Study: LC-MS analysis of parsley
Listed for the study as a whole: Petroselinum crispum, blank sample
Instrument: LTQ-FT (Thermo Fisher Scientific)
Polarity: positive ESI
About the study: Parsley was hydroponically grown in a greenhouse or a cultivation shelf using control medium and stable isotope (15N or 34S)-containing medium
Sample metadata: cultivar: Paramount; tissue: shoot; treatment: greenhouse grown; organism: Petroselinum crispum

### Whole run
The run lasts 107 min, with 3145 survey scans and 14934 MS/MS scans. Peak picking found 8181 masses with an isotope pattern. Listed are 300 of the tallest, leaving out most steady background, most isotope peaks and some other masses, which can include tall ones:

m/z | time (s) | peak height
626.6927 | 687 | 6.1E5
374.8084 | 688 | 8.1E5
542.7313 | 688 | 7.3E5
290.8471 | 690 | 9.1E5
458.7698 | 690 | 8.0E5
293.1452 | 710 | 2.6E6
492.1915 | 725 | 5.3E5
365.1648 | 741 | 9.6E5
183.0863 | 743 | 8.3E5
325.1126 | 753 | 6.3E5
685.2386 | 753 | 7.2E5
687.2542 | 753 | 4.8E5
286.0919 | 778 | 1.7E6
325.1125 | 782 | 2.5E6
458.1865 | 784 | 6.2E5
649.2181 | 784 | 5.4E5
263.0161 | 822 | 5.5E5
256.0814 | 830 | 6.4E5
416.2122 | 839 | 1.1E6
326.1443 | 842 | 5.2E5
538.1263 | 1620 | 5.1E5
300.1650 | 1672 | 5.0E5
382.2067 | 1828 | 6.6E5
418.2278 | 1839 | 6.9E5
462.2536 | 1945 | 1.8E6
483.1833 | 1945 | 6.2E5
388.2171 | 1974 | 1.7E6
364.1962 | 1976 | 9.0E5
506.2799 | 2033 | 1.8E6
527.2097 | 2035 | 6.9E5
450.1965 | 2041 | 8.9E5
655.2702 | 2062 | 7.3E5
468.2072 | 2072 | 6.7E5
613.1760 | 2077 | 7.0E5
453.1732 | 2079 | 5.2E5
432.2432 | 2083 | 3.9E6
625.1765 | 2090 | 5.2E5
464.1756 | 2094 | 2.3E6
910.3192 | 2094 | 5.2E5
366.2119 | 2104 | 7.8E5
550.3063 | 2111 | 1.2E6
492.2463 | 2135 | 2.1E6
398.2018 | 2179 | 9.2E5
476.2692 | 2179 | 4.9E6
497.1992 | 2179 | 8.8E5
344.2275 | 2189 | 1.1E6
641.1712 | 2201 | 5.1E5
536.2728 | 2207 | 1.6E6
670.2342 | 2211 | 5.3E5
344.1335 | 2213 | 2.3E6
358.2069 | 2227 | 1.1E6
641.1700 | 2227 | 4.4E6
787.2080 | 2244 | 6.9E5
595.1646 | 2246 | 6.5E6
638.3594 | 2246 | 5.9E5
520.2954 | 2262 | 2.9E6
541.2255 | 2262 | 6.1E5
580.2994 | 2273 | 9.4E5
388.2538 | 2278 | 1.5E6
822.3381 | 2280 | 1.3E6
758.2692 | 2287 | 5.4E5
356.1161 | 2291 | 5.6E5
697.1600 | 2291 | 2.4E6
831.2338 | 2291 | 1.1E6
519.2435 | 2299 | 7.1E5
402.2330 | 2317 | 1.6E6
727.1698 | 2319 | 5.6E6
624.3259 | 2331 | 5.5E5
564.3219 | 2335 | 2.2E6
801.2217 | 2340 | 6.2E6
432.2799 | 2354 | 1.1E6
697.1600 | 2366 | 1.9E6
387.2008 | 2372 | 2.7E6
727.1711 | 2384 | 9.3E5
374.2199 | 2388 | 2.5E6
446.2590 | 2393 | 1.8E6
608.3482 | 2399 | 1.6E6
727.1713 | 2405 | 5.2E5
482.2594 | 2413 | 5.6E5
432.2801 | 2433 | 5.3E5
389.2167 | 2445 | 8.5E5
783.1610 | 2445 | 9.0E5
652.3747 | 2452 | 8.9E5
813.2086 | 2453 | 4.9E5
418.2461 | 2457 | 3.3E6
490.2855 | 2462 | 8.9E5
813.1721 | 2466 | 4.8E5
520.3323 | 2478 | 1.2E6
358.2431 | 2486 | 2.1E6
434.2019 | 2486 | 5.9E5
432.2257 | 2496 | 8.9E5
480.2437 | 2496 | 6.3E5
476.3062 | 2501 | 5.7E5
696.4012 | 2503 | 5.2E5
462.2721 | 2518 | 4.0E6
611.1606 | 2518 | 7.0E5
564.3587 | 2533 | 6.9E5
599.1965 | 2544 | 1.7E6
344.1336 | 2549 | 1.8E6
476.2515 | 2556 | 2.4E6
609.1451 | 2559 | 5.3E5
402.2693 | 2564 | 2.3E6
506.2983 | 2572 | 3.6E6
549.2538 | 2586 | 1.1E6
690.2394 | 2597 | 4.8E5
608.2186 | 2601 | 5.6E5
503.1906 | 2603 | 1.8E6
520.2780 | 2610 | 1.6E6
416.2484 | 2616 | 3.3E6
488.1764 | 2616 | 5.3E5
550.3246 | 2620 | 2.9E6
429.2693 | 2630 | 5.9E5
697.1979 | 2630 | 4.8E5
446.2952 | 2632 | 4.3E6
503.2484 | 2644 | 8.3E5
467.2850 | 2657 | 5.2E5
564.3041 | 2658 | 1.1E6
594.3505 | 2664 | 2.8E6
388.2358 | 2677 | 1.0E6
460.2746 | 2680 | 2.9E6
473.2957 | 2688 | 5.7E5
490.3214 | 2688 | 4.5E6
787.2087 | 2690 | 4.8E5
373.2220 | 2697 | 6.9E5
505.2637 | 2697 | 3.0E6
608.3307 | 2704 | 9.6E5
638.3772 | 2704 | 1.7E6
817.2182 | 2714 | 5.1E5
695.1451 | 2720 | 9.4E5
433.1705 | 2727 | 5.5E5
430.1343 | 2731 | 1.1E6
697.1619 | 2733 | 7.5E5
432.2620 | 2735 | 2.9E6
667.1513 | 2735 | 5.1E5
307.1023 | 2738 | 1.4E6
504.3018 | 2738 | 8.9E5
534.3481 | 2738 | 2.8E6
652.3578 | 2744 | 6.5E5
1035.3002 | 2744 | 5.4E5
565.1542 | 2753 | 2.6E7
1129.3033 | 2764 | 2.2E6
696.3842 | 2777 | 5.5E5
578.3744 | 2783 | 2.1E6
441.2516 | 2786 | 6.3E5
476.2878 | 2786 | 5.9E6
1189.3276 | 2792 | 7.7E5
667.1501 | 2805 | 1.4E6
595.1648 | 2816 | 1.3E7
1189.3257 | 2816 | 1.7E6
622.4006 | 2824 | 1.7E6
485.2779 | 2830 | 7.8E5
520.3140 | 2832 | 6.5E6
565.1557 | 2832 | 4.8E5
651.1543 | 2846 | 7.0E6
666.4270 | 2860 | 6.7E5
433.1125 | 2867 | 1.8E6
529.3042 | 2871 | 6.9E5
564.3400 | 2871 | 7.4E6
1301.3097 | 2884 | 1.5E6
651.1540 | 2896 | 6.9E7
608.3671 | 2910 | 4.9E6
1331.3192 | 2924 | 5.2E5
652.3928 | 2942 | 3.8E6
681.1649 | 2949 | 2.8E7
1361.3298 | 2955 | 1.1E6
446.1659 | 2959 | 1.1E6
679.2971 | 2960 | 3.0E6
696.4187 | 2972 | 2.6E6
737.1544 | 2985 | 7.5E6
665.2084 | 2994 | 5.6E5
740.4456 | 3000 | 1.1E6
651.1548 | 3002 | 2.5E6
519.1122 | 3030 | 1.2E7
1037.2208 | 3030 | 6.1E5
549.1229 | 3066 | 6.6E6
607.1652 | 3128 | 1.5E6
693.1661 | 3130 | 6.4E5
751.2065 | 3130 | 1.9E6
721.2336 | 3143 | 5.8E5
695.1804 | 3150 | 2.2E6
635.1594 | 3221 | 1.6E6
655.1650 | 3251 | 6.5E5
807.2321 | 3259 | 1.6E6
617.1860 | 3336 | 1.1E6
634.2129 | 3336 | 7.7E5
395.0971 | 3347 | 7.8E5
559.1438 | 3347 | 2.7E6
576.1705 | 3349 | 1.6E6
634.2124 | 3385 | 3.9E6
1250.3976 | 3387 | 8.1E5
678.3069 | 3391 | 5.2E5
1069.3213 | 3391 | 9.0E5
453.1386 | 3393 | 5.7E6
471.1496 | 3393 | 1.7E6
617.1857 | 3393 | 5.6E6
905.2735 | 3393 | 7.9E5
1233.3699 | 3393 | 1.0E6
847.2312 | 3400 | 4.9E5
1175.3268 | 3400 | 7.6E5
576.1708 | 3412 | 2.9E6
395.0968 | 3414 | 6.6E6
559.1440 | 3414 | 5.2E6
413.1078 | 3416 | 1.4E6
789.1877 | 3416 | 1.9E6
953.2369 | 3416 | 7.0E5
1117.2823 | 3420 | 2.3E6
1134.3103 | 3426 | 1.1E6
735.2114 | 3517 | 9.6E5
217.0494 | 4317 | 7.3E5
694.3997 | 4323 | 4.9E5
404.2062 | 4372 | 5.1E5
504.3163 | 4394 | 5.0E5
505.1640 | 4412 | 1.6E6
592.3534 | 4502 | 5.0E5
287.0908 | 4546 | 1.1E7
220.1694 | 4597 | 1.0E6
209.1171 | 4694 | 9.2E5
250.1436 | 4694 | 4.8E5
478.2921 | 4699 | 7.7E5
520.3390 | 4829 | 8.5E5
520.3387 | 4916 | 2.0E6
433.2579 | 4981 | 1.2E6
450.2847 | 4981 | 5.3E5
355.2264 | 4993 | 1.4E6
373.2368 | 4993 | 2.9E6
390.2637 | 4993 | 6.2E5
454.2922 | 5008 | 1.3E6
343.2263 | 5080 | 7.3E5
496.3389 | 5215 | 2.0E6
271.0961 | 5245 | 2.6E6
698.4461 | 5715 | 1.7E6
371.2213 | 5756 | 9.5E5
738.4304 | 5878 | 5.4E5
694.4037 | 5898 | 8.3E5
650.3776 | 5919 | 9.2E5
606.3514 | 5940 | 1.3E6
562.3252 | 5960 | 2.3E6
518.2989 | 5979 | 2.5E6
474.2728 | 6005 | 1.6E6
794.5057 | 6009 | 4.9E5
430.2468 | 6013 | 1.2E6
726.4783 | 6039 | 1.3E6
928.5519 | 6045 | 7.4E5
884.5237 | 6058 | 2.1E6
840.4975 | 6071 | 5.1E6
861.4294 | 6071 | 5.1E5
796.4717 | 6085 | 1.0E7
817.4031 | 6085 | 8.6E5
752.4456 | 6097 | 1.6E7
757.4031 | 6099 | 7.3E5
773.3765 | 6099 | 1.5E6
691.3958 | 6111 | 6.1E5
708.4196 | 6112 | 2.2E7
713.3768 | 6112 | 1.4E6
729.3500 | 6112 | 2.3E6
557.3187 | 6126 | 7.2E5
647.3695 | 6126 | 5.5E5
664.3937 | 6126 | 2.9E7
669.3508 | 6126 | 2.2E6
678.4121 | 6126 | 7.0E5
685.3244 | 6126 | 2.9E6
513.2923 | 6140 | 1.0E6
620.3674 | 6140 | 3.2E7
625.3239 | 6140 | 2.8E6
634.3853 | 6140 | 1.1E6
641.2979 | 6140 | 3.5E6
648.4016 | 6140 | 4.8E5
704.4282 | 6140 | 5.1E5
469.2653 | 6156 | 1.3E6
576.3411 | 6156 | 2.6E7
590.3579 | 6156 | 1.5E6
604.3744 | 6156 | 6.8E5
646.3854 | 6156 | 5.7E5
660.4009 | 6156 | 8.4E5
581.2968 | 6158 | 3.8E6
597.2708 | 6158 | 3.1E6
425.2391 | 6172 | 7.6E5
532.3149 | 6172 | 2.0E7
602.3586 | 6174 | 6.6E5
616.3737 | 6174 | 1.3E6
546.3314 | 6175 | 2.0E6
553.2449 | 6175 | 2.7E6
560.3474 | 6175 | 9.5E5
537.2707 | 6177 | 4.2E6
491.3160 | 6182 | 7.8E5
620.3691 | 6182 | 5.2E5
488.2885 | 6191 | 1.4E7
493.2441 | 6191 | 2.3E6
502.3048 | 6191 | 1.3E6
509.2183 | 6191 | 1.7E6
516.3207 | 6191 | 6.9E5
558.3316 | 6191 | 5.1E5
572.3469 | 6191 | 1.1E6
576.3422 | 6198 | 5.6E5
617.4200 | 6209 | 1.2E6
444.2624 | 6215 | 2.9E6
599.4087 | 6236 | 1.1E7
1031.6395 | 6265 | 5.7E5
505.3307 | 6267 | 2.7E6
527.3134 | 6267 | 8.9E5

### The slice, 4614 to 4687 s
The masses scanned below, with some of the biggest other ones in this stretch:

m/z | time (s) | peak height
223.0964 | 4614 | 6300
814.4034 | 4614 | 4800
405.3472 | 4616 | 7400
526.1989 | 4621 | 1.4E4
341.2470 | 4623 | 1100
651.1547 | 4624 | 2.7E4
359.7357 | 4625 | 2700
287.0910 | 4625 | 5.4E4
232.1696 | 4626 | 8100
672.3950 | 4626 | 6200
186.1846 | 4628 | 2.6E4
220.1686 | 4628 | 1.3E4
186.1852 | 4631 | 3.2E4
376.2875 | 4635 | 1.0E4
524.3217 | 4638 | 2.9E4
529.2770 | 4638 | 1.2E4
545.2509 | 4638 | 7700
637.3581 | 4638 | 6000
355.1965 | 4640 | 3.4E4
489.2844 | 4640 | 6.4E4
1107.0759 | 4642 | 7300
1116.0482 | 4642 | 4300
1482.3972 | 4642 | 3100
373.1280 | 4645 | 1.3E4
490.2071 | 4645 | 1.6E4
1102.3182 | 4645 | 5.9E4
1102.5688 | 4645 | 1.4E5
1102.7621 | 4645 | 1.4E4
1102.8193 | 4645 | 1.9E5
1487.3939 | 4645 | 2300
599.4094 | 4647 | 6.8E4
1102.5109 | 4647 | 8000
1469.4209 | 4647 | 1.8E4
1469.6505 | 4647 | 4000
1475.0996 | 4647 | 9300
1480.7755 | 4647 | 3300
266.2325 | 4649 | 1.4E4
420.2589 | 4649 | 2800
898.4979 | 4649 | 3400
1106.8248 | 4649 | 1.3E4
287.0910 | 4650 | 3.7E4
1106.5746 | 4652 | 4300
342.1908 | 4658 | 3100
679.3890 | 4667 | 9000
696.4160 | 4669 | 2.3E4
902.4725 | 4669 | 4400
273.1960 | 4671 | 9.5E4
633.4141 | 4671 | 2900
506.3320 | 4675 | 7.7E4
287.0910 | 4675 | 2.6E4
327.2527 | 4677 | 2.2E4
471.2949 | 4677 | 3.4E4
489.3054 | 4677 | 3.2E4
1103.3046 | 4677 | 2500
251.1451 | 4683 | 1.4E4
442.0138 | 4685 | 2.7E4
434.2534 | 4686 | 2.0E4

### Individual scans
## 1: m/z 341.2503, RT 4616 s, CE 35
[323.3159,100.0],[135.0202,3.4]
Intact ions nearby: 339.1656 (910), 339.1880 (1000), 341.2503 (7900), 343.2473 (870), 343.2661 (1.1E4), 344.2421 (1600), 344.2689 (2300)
Tentative composition C20H37O2S+. A better scan would help confirm this. Much of the strong signal is not assigned to this ion.

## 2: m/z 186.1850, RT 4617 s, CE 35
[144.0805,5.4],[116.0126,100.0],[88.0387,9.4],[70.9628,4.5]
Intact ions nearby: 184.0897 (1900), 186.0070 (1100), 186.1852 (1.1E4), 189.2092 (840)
Composition C11H24NO+; not identified further. A better scan would help confirm this. Much of the strong signal is not assigned to this ion.

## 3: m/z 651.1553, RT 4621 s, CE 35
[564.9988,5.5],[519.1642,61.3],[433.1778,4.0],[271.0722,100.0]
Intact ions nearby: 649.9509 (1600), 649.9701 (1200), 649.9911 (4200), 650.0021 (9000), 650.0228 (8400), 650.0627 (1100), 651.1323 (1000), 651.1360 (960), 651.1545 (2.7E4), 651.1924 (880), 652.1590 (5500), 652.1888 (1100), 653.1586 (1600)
Composition C29H31O17+; not identified further. A better scan would help confirm this. Much of the strong signal is not assigned to this ion.

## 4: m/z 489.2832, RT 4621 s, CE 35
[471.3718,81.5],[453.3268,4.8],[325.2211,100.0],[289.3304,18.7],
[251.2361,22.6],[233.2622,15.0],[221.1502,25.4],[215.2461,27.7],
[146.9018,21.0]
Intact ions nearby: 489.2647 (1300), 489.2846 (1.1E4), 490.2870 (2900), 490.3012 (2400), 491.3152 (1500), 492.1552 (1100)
Tentative composition C28H41O7+. A better scan would help confirm this. Much of the strong signal is not assigned to this ion.

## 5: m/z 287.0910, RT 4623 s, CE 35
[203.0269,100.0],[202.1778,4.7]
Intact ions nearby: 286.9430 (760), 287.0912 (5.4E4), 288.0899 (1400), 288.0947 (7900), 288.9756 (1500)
Composition C16H15O5+; not identified further. A better scan would help confirm this. Much of the strong signal is not assigned to this ion.

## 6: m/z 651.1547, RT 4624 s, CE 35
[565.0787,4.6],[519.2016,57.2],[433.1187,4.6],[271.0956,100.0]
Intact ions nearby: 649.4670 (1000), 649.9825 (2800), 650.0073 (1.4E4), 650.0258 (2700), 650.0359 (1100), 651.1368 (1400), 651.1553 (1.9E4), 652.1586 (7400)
Composition C29H31O17+; not identified further. A better scan would help confirm this. (p = 0.98).
Peak assignments:
  271.0956 C16H15O4+

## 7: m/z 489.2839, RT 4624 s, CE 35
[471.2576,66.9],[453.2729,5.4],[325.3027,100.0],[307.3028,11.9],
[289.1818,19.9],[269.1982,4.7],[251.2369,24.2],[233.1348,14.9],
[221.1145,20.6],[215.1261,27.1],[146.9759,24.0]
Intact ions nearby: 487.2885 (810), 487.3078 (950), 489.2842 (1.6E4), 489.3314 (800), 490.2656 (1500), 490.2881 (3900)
Tentative composition C28H41O7+. A better scan would help confirm this. Much of the strong signal is not assigned to this ion.

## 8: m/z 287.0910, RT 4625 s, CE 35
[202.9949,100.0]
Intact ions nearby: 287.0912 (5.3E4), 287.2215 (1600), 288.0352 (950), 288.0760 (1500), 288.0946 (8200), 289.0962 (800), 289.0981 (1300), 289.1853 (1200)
Composition C16H15O5+; not identified further. A better scan would help confirm this. Much of the strong signal is not assigned to this ion.

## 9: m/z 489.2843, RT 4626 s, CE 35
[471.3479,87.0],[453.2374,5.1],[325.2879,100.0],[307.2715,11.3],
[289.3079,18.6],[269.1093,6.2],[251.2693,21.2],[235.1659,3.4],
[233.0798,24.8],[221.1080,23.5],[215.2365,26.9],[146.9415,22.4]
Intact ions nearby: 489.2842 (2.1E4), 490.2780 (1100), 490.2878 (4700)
Tentative composition C28H41O7+. A better scan would help confirm this. Much of the strong signal is not assigned to this ion.

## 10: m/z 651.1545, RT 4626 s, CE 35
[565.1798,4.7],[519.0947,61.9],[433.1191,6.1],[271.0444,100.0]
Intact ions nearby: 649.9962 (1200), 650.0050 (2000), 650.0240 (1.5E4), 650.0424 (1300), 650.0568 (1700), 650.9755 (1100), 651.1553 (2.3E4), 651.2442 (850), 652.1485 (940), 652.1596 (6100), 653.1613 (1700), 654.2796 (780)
Composition C29H31O17+; not identified further. A better scan would help confirm this. (p = 0.95).
Peak assignments:
  519.0947 C27H19O11+
  271.0444 C11H11O8+

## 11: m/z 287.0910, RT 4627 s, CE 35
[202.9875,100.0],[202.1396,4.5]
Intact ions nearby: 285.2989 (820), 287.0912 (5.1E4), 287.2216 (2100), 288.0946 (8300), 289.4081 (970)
Composition C16H15O5+; not identified further. A better scan would help confirm this. Much of the strong signal is not assigned to this ion.

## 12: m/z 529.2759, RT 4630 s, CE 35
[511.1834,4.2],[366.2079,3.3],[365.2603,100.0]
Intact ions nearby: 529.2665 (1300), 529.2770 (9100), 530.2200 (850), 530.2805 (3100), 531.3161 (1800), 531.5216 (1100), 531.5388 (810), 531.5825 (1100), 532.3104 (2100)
Tentative formulas, best first: C25H41N2O10+ 0.37.

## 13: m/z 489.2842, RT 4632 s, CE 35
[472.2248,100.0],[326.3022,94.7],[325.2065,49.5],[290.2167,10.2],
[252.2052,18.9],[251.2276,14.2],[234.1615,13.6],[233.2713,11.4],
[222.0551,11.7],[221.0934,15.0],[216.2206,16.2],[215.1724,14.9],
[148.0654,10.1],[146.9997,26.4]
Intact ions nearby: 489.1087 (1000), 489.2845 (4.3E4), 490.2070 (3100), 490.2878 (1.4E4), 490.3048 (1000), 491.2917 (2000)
Tentative composition C28H41O7+. A better scan would help confirm this. Much of the strong signal is not assigned to this ion.

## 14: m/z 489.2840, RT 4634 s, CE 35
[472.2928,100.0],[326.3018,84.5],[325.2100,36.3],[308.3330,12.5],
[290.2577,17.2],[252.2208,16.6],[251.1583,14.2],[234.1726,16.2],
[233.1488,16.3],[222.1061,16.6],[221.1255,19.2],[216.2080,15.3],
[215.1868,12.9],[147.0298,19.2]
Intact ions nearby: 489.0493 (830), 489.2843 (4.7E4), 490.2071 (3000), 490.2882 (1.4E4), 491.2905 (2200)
Tentative composition C28H41O7+. A better scan would help confirm this. Much of the strong signal is not assigned to this ion.

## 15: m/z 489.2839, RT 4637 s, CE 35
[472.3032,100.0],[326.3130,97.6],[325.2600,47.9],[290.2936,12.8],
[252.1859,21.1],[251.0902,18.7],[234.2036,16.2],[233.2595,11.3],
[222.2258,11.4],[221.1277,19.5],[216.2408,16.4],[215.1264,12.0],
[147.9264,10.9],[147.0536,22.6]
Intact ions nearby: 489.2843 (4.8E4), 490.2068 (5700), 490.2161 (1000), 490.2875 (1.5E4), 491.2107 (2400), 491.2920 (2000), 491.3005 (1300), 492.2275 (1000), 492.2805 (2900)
Tentative composition C28H41O7+. A better scan would help confirm this. Much of the strong signal is not assigned to this ion.

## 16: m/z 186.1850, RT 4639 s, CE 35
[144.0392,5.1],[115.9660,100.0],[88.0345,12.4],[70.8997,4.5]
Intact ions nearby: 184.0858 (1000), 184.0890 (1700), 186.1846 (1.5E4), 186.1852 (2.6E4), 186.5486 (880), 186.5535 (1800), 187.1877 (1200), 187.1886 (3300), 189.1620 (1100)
Composition C11H24NO+; not identified further. A better scan would help confirm this. Much of the strong signal is not assigned to this ion.

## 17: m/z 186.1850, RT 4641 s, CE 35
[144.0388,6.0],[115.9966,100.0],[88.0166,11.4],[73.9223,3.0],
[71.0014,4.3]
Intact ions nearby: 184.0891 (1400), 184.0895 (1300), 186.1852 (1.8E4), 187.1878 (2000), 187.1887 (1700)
Composition C11H24NO+; not identified further. A better scan would help confirm this. Much of the strong signal is not assigned to this ion.

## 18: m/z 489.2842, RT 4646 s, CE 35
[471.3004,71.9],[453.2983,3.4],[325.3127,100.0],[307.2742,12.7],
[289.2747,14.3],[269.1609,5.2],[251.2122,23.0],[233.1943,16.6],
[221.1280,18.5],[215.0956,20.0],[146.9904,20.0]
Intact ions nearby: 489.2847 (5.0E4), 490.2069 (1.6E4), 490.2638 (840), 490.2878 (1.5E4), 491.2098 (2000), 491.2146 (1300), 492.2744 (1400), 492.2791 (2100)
Tentative composition C28H41O7+. A better scan would help confirm this. Much of the strong signal is not assigned to this ion.

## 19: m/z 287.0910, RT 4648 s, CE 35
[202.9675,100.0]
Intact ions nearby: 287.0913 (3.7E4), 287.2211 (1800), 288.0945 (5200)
Composition C16H15O5+; not identified further. A better scan would help confirm this. Much of the strong signal is not assigned to this ion.

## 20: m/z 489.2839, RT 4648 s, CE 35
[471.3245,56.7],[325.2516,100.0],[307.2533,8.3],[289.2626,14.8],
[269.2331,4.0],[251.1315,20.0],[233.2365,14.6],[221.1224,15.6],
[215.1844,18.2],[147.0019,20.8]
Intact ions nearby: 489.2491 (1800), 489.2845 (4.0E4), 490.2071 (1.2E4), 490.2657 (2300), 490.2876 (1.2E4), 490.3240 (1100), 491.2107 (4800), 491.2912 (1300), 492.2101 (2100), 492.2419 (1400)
Tentative composition C28H41O7+. A better scan would help confirm this. Much of the strong signal is not assigned to this ion.

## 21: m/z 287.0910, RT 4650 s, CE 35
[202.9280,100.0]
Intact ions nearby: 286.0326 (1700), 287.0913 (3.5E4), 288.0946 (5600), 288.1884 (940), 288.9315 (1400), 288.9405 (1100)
Tentative composition C16H15O5+. A better scan would help confirm this. Much of the strong signal is not assigned to this ion.

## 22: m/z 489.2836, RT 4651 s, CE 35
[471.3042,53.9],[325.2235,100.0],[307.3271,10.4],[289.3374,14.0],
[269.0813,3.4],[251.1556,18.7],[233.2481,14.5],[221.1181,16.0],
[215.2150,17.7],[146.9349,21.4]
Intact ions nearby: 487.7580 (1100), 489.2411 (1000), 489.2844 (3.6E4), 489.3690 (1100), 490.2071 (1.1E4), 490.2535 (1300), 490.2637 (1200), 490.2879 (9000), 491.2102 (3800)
Tentative composition C28H41O7+. A better scan would help confirm this. Much of the strong signal is not assigned to this ion.

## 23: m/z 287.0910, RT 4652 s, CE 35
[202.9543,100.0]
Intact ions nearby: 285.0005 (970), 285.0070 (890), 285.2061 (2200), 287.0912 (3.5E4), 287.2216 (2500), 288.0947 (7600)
Tentative composition C16H15O5+. A better scan would help confirm this. Much of the strong signal is not assigned to this ion.

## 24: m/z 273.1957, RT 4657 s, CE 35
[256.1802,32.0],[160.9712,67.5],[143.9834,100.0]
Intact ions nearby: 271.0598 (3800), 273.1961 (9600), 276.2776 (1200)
Composition C17H25N2O+; not identified further. A better scan would help confirm this. Much of the strong signal is not assigned to this ion.

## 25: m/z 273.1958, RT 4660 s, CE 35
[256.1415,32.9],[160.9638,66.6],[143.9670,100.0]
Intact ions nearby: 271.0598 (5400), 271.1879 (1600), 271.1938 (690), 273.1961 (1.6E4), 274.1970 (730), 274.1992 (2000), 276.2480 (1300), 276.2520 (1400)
Composition C17H25N2O+; not identified further. A better scan would help confirm this. Much of the strong signal is not assigned to this ion.

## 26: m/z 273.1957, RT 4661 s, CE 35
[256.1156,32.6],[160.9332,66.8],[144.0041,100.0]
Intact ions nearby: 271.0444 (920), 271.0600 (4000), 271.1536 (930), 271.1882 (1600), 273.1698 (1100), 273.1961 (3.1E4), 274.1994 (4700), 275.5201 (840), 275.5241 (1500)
Composition C17H25N2O+; not identified further. A better scan would help confirm this. Much of the strong signal is not assigned to this ion.

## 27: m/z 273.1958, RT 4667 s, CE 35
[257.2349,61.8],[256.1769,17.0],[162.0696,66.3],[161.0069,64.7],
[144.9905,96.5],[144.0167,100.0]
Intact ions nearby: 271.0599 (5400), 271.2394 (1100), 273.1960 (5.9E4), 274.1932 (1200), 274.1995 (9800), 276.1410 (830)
Composition C17H25N2O+; not identified further. A better scan would help confirm this. Much of the strong signal is not assigned to this ion.

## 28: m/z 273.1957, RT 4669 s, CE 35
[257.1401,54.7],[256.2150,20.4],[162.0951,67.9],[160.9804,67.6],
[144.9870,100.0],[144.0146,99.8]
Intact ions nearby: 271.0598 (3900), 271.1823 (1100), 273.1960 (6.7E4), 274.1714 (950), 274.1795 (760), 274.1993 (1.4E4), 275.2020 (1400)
Composition C17H25N2O+; not identified further. A better scan would help confirm this. Much of the strong signal is not assigned to this ion.

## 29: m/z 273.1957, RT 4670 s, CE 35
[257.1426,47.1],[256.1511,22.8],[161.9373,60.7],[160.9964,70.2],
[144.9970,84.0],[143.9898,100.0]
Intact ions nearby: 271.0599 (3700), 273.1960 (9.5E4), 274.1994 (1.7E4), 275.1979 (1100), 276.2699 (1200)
Composition C17H25N2O+; not identified further. A better scan would help confirm this. Much of the strong signal is not assigned to this ion.

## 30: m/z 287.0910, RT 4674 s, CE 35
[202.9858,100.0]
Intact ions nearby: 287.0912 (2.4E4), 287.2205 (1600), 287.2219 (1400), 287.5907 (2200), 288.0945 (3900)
Composition C16H15O5+; not identified further. A better scan would help confirm this. Much of the strong signal is not assigned to this ion.

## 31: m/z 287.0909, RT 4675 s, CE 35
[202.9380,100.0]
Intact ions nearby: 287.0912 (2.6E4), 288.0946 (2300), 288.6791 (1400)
Composition C16H15O5+; not identified further. A better scan would help confirm this. Much of the strong signal is not assigned to this ion.

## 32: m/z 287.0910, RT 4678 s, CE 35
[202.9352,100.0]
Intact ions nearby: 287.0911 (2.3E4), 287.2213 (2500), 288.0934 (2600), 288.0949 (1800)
Composition C16H15O5+; not identified further. A better scan would help confirm this. Much of the strong signal is not assigned to this ion.

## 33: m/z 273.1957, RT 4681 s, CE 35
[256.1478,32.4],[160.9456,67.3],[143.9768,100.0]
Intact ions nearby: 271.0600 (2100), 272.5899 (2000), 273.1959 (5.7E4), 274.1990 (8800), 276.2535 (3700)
Composition C17H25N2O+; not identified further. A better scan would help confirm this. Much of the strong signal is not assigned to this ion.

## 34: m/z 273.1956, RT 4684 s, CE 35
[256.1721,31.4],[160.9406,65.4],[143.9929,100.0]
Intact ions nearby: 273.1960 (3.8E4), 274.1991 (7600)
Composition C17H25N2O+; not identified further. A better scan would help confirm this. Much of the strong signal is not assigned to this ion.

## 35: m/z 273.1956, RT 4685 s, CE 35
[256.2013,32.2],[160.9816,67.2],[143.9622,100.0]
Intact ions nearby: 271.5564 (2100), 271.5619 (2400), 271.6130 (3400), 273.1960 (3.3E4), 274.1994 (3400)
Composition C17H25N2O+; not identified further. A better scan would help confirm this. Much of the strong signal is not assigned to this ion.

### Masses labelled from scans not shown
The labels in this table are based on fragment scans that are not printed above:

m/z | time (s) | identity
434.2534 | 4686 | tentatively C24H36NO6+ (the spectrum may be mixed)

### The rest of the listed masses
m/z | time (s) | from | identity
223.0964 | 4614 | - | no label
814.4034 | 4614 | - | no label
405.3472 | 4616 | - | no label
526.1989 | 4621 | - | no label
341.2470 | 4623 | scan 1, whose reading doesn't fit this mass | no label
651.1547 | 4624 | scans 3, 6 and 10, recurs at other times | probably C29H31O17+ (the spectrum may be mixed) (perhaps background, or a peak's tail)
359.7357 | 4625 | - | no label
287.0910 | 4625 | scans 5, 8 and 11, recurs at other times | probably C16H15O5+ (the spectrum may be mixed) (perhaps background, or a peak's tail)
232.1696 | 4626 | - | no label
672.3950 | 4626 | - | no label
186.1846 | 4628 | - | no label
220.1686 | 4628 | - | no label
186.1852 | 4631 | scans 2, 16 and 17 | probably C11H24NO+ (the spectrum may be mixed)
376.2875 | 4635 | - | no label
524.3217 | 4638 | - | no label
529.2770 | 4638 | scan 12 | no label
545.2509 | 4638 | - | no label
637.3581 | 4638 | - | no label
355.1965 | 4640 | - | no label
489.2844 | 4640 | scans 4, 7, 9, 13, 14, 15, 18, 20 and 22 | tentatively C28H41O7+ (the spectrum may be mixed)
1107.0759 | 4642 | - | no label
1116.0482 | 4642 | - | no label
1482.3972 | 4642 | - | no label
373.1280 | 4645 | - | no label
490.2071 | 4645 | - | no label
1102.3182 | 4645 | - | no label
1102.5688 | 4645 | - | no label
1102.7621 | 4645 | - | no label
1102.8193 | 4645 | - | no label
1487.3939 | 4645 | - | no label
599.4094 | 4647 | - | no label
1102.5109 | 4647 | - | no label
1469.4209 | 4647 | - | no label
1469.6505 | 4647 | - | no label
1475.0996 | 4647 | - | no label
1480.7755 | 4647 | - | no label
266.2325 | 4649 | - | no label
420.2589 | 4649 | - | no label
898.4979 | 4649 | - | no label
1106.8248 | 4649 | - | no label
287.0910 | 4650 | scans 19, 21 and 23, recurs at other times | probably C16H15O5+ (the spectrum may be mixed) (perhaps background, or a peak's tail)
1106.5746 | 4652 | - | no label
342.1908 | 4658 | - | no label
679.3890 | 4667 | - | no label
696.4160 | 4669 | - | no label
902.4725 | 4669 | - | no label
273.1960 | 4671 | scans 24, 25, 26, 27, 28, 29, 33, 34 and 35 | probably C17H25N2O+ (the spectrum may be mixed)
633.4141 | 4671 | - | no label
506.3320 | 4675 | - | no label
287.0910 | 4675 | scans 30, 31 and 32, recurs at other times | probably C16H15O5+ (the spectrum may be mixed) (perhaps background, or a peak's tail)
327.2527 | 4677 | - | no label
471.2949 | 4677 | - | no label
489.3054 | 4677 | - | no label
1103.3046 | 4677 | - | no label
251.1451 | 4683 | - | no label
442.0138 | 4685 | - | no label